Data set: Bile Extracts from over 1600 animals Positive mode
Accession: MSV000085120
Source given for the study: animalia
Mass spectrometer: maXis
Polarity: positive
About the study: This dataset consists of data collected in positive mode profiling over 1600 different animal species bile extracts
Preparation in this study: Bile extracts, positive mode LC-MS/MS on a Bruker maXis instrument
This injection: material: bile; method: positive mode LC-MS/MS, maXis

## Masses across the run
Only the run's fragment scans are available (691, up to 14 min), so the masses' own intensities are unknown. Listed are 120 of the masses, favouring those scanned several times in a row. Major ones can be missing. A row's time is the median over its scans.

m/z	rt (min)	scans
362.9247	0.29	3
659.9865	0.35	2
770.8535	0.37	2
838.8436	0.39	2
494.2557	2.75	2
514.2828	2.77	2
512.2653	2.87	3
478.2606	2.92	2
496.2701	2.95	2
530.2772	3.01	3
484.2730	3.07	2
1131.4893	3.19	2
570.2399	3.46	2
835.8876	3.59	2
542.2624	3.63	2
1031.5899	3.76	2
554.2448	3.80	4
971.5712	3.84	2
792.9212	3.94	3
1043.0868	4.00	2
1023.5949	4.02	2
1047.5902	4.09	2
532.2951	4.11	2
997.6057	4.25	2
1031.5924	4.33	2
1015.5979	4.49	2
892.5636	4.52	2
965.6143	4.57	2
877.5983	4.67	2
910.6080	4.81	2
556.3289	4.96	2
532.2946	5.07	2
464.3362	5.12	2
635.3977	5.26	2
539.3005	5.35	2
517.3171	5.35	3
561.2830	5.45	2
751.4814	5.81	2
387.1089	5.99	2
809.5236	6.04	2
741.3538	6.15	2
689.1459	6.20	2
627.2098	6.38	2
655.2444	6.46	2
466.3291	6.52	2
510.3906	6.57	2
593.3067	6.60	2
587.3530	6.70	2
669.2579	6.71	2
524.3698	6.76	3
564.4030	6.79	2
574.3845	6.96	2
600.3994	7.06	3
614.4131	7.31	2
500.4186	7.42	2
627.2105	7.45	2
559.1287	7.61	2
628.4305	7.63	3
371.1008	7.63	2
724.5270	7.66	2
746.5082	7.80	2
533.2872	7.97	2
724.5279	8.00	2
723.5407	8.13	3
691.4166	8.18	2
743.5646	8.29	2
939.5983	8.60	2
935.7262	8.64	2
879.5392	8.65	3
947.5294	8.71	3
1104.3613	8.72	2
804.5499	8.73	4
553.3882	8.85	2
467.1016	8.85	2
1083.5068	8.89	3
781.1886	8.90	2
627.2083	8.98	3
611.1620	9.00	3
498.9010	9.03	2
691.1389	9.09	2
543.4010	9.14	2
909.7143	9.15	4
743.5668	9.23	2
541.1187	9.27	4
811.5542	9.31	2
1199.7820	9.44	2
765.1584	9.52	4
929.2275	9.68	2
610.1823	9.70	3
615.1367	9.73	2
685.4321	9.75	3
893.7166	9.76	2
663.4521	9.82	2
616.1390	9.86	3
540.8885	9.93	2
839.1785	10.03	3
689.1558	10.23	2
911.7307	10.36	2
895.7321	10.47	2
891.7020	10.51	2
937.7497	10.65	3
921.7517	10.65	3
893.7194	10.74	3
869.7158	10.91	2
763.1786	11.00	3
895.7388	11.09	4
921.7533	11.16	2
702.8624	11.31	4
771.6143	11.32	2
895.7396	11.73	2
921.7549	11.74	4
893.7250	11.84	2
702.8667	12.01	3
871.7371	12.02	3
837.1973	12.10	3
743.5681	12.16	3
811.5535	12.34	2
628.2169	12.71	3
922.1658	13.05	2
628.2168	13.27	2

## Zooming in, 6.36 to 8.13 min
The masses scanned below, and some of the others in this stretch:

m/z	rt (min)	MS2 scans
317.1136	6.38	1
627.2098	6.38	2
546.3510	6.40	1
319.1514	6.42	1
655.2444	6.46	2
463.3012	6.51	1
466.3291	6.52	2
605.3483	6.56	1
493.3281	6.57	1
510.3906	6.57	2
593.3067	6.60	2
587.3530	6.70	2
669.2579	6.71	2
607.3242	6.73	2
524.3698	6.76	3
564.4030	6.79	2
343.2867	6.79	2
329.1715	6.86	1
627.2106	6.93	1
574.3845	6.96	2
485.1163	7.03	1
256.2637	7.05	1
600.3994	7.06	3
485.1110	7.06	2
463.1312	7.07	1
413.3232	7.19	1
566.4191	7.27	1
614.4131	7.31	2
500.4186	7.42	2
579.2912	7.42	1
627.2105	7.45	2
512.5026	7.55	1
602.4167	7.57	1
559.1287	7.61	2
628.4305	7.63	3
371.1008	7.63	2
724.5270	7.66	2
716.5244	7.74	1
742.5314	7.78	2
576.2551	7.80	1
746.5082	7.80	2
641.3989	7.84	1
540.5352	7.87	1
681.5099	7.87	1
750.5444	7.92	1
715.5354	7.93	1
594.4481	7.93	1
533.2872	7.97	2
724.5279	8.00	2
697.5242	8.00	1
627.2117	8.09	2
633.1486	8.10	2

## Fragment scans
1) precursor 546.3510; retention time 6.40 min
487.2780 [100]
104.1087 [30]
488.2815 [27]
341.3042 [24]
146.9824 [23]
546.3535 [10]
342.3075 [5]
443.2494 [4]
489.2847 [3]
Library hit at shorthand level: LPC 18:0 | C26H54NO7P | [M+Na]+. The spectrum gives chain length, not branching or attachment site.
Peak assignments: m/z 546.3535 C26H54NNaO7P+ (precursor); m/z 487.2780 C23H45NaO7P+ loss of C3H9N; m/z 443.2494 C21H41NaO6P+; m/z 341.3042 C21H41O3+; m/z 146.9824 C2H5NaO4P+

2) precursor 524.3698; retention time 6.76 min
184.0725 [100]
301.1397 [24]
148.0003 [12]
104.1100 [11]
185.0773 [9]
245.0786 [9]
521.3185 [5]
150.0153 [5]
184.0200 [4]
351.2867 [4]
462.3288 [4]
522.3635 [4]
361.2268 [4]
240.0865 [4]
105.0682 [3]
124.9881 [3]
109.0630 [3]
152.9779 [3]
Ion formula C26H55NO7P+; adduct and structure open. Estimated probability 0.99.
Peak assignments: m/z 301.1397 C11H26O7P+; m/z 184.0725 C5H15NO4P+

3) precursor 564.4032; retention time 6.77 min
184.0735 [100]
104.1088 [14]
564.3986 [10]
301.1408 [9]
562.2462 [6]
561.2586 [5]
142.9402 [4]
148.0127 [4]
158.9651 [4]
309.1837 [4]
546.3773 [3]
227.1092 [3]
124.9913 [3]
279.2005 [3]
Likely formula C29H58NO7P ([M+H]+, ion C29H59NO7P+). Estimated probability 0.77.
Peak assignments: m/z 564.3986 C29H59NO7P+ (precursor); m/z 184.0735 C5H15NO4P+

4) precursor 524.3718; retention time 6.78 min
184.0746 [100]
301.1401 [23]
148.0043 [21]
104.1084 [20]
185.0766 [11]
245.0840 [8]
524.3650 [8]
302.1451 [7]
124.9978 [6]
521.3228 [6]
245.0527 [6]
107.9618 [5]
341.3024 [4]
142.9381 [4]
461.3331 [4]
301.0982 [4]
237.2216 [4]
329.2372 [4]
Ion formula C26H55NO7P+; adduct and structure open. Estimated probability 1.00. Class: Glycerophospholipids.
Peak assignments: m/z 524.3650 C26H55NO7P+ (precursor); m/z 341.3024 C21H41O3+; m/z 301.1401 C11H26O7P+

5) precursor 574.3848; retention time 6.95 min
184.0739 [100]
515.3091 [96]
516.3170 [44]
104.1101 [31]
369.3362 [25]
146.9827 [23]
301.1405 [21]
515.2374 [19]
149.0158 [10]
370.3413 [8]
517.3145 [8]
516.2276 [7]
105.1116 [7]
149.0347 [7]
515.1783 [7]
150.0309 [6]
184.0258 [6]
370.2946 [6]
Ion formula C28H58NNaO7P+; adduct and structure open. Estimated probability 0.96. Class: Glycerophospholipids.
Peak assignments: m/z 515.3091 C25H49NaO7P+ loss of C3H9N; m/z 369.3362 C23H45O3+

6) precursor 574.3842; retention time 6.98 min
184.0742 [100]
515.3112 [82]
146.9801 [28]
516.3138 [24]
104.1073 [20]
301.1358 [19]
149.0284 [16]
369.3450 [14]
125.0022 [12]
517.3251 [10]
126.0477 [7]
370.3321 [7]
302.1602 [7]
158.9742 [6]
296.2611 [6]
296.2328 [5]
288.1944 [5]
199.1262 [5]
Ion formula C28H58NNaO7P+; adduct and structure open. Estimated probability 0.97.
Peak assignments: m/z 517.3251 C25H51NaO7P+ loss of C3H7N; m/z 515.3112 C25H49NaO7P+ loss of C3H9N; m/z 370.3321 C22H44NO3+; m/z 104.1073 C5H14NO+

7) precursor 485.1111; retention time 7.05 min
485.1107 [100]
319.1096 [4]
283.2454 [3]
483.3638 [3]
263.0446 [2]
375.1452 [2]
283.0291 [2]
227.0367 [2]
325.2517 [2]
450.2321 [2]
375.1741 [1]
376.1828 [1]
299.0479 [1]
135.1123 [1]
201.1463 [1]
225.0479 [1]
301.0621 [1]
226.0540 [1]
Ion formula C23H21F3N2NaO3S+; adduct and structure open. This ion alone may not settle the call. Estimated probability 0.90.
Peak assignments: m/z 485.1107 C23H21F3N2NaO3S+ (precursor); m/z 375.1452 C21H21FN2NaO2+; m/z 226.0540 C10H12NO3S+; m/z 135.1123 C5H15N2O2+

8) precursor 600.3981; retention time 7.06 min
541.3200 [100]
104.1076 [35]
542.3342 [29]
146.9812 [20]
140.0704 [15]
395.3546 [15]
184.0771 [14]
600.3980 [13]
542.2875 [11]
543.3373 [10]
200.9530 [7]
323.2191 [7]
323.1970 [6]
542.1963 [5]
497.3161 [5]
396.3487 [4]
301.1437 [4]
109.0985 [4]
Ion formula C30H60NNaO7P+; adduct and structure open.

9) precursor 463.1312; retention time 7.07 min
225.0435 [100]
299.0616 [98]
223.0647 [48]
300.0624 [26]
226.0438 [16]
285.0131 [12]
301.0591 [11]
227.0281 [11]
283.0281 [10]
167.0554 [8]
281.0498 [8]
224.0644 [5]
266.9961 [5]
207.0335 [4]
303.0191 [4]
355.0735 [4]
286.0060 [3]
Reads as siloxane background ion. Estimated probability 0.92.

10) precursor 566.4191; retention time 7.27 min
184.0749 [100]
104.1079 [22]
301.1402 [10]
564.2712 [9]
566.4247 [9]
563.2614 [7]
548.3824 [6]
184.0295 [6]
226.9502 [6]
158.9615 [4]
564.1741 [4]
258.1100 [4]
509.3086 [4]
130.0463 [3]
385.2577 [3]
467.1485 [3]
LPC 21:0, C29H60NO7P, [M+H]+; lysophosphatidylcholine by its class-specific fragments.
Peak assignments: m/z 301.1402 C11H26O7P+; m/z 184.0749 C12H10NO+; m/z 104.1079 C5H14NO+

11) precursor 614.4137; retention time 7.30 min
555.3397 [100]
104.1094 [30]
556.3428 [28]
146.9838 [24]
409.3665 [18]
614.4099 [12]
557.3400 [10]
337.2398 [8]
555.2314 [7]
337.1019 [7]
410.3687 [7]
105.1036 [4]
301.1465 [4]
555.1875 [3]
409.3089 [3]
Probably LPC 23:1, C31H62NO7P, as [M+Na]+. Estimated probability 0.84.
Peak assignments: m/z 614.4099 C31H62NNaO7P+ (precursor); m/z 555.3397 C28H53NaO7P+ loss of C3H9N; m/z 146.9838 C4H4O4P+

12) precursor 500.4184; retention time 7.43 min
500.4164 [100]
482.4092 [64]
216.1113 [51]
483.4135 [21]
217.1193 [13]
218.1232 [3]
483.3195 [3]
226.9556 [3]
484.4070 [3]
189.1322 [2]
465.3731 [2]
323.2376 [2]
Neutral losses: H2O to 482.4092. Ranked ion formulas (unconfirmed): C31H54N3O2+, score 0.38. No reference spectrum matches.

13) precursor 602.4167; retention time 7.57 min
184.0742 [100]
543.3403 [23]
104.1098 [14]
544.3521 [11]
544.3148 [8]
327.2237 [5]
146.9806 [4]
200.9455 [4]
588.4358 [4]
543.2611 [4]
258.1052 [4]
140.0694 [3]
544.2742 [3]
Tentatively the lipid LPC 24:3 (C32H60NO7P, [M+H]+). Estimated probability 0.53.
Peak assignments: m/z 543.3403 C29H52O7P+ loss of C3H9N

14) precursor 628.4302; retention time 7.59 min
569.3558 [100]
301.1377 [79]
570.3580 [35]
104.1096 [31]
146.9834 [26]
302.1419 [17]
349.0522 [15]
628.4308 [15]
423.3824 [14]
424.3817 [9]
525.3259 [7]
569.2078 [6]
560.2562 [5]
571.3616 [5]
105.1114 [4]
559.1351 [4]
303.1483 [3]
Probably LPC 26:4, C34H62NO7P, as [M+H]+. This scan alone may not settle the call. Estimated probability 0.71.
Peak assignments: m/z 628.4308 C34H63NO7P+ (precursor); m/z 569.3558 C31H54O7P+ loss of C3H9N; m/z 423.3824 C27H51O3+; m/z 146.9834 C4H4O4P+

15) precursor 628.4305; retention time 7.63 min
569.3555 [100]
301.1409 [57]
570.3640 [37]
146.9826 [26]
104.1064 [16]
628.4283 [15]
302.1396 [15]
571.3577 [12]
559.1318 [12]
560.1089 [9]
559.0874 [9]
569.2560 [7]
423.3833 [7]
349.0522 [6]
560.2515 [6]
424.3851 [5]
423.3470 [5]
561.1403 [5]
Likely formula C32H64NO7P ([M+Na]+, ion C32H64NNaO7P+). Estimated probability 0.81.
Peak assignments: m/z 628.4283 C32H64NNaO7P+ (precursor); m/z 569.3555 C29H55NaO7P+ loss of C3H9N; m/z 104.1064 C5H14NO+

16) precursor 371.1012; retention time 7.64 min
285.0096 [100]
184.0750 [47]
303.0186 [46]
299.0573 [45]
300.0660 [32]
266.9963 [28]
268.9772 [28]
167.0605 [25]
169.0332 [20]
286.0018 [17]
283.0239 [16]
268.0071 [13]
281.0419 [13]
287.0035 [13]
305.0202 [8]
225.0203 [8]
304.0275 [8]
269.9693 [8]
Reads as siloxane background ion. This scan alone may not settle the call. Estimated probability 0.93.

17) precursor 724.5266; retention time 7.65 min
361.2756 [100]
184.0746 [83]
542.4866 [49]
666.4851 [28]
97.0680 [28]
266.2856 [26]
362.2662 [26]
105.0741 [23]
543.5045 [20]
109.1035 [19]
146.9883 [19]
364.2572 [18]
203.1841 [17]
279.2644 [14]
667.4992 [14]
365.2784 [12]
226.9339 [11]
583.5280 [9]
Ion formula C41H75NO7P+; adduct and structure open. Estimated probability 0.99. Class: Glycerophospholipids.
Peak assignments: m/z 667.4992 C39H72O6P+ loss of C2H3NO; m/z 666.4851 C38H69NO6P+ loss of C3H6O; m/z 365.2784 C19H42O4P+; m/z 266.2856 C18H36N+

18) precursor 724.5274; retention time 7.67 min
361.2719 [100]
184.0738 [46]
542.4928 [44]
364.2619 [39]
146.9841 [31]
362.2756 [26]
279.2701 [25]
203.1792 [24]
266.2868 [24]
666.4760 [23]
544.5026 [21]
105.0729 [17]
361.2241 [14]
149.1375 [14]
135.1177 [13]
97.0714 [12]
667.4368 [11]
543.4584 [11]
Ion formula C41H75NO7P+; adduct and structure open. Estimated probability 0.99.
Peak assignments: m/z 542.4928 C36H64NO2+; m/z 361.2719 C23H37O3+; m/z 279.2701 C19H35O+; m/z 203.1792 C15H23+; m/z 184.0738 C5H15NO4P+; m/z 146.9841 C4H4O4P+; m/z 135.1177 C10H15+

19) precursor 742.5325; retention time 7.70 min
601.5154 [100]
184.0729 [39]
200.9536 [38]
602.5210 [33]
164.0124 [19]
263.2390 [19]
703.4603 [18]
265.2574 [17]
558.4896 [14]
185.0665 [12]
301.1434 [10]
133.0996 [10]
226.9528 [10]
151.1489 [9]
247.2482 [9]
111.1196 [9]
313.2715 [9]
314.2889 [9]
Ion formula C41H77NO8P+; adduct and structure open. Estimated probability 0.96.
Peak assignments: m/z 601.5154 C39H69O4+; m/z 558.4896 C36H64NO3+; m/z 313.2715 C19H37O3+; m/z 301.1434 C18H21O4+; m/z 184.0729 C5H15NO4P+; m/z 151.1489 C11H19+; m/z 133.0996 C10H13+

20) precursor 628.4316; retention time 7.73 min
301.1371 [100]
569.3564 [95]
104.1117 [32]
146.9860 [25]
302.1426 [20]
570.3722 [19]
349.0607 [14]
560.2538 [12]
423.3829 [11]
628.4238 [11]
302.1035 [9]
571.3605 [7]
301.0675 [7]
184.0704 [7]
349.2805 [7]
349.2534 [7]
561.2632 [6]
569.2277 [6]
Probably LPC 26:4, C34H62NO7P, as [M+H]+. Estimated probability 0.76.
Peak assignments: m/z 569.3564 C31H54O7P+ loss of C3H9N; m/z 423.3829 C27H51O3+

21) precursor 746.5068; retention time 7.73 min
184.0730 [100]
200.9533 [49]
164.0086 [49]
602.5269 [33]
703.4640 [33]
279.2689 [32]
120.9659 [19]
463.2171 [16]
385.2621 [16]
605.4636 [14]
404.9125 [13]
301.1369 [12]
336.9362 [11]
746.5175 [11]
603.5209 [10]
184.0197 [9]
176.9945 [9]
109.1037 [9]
Best ion formula, uncertain: C41H74NNaO7P+. This ion alone may not settle the call. Estimated probability 0.85.
Peak assignments: m/z 703.4640 C39H69NaO7P+ loss of C2H5N; m/z 279.2689 C19H35O+; m/z 164.0086 C2H8NNaO4P+

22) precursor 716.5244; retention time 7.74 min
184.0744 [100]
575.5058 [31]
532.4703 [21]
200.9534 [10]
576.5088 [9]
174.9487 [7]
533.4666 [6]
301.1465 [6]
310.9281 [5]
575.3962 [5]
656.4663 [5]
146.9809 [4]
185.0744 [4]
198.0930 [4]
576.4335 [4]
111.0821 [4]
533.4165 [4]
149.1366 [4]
Ion formula C39H75NO8P+; adduct and structure open. Estimated probability 0.97. Class: Glycerophospholipids.
Peak assignments: m/z 656.4663 C36H67NO7P+ loss of C3H8O; m/z 576.4335 C31H63NO6P+; m/z 575.5058 C37H67O4+; m/z 532.4703 C34H62NO3+

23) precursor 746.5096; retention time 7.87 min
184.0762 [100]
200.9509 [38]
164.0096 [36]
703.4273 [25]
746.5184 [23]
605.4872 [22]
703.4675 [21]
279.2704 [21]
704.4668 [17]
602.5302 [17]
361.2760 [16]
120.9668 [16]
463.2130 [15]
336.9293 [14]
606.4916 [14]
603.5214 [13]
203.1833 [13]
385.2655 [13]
Ion formula C41H74NNaO7P+; adduct and structure open. Estimated probability 0.95. Class: Glycerophospholipids. This ion alone may not settle the call.
Peak assignments: m/z 704.4668 C38H68NNaO7P+ loss of C3H6; m/z 703.4675 C39H69NaO7P+ loss of C2H5N; m/z 606.4916 C40H64NO3+; m/z 605.4872 C39H66NaO3+; m/z 184.0762 C12H10NO+

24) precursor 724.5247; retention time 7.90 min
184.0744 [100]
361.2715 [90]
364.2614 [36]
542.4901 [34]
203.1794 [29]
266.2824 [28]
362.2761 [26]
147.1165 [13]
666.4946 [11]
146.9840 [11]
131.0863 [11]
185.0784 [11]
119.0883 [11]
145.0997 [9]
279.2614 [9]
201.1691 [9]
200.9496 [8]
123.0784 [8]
Ion formula C41H75NO7P+; adduct and structure open. Estimated probability 0.98.
Peak assignments: m/z 542.4901 C36H64NO2+; m/z 361.2715 C23H37O3+; m/z 266.2824 C18H36N+; m/z 203.1794 C15H23+; m/z 147.1165 C11H15+; m/z 146.9840 C4H4O4P+; m/z 145.0997 C11H13+; m/z 131.0863 C10H11+

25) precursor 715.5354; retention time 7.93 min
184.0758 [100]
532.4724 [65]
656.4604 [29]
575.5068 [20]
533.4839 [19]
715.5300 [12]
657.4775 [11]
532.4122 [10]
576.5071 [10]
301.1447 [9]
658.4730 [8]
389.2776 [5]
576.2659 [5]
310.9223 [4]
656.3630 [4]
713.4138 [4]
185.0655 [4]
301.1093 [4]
Best ion formula, uncertain: C39H76N2O7P+. Estimated probability 0.59.
Peak assignments: m/z 715.5300 C39H76N2O7P+ (precursor); m/z 656.4604 C36H67NO7P+ loss of C3H9N; m/z 532.4724 C34H62NO3+; m/z 532.4122 C29H59NO5P+; m/z 184.0758 C12H10NO+

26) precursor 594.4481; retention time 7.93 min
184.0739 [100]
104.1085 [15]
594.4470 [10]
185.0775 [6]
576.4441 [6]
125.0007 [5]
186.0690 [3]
Probably LPC 23:0, C31H64NO7P, as [M+H]+. Estimated probability 0.90.
Peak assignments: m/z 594.4470 C31H65NO7P+ (precursor); m/z 125.0007 C2H6O4P+

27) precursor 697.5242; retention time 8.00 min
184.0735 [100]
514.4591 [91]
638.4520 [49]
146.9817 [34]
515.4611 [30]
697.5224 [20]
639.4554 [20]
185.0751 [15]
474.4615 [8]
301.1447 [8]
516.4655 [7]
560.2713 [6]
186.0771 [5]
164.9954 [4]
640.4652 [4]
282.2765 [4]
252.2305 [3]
Ion formula C37H75N2NaO6P+; adduct and structure open. Estimated probability 0.98.
Peak assignments: m/z 697.5224 C37H75N2NaO6P+ (precursor); m/z 638.4520 C34H66NNaO6P+ loss of C3H9N; m/z 474.4615 C30H61NNaO+; m/z 146.9817 C2H5NaO4P+

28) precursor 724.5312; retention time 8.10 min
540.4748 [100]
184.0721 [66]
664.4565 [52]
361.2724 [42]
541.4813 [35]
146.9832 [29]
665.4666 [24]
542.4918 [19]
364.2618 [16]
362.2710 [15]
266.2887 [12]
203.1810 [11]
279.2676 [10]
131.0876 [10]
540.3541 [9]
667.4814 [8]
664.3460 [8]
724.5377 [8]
Best ion formula, uncertain: C41H75NO7P+. This scan alone may not settle the call. Estimated probability 0.90.
Peak assignments: m/z 542.4918 C36H64NO2+; m/z 540.4748 C36H62NO2+; m/z 362.2710 C22H36NO3+; m/z 361.2724 C23H37O3+; m/z 279.2676 C19H35O+; m/z 184.0721 C5H15NO4P+; m/z 146.9832 C4H4O4P+

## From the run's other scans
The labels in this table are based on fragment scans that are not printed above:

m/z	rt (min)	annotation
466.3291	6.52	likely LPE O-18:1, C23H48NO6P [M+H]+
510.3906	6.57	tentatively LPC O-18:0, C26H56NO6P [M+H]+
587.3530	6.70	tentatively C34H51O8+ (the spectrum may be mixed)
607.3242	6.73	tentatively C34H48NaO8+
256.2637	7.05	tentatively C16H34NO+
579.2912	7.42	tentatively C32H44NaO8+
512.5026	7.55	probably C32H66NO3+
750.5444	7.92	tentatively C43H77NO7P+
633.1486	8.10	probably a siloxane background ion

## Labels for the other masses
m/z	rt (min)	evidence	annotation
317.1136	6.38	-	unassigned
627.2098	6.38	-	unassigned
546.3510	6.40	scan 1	putatively LPC 18:0, C26H54NO7P [M+Na]+
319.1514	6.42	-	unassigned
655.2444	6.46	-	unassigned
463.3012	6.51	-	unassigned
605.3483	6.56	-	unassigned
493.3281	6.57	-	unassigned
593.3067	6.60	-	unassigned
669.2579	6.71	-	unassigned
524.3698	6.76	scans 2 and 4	C26H55NO7P+
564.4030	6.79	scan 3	probably C29H58NO7P [M+H]+
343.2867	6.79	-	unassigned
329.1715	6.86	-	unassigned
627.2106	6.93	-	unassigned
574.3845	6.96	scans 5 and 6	C28H58NNaO7P+
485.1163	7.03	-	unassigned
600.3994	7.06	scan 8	probably C30H60NNaO7P+
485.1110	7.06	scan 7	probably C23H21F3N2NaO3S+
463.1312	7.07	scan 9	probably a siloxane background ion
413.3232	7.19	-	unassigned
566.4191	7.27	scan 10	LPC 21:0, C29H60NO7P [M+H]+
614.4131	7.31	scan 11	likely LPC 23:1, C31H62NO7P [M+Na]+
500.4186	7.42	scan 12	unassigned
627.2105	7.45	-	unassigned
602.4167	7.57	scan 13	tentatively LPC 24:3, C32H60NO7P [M+H]+
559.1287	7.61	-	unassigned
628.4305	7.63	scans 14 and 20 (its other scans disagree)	likely LPC 26:4, C34H62NO7P [M+H]+
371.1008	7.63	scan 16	probably a siloxane background ion
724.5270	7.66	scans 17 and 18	C41H75NO7P+
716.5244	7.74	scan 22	C39H75NO8P+
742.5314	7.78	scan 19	C41H77NO8P+
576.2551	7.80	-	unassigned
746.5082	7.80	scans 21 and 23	tentatively C41H74NNaO7P+
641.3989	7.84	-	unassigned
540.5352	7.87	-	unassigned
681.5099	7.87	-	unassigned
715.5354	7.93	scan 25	tentatively C39H76N2O7P+
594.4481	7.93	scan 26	likely LPC 23:0, C31H64NO7P [M+H]+
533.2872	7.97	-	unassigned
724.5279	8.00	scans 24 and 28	C41H75NO7P+
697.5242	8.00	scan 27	C37H75N2NaO6P+
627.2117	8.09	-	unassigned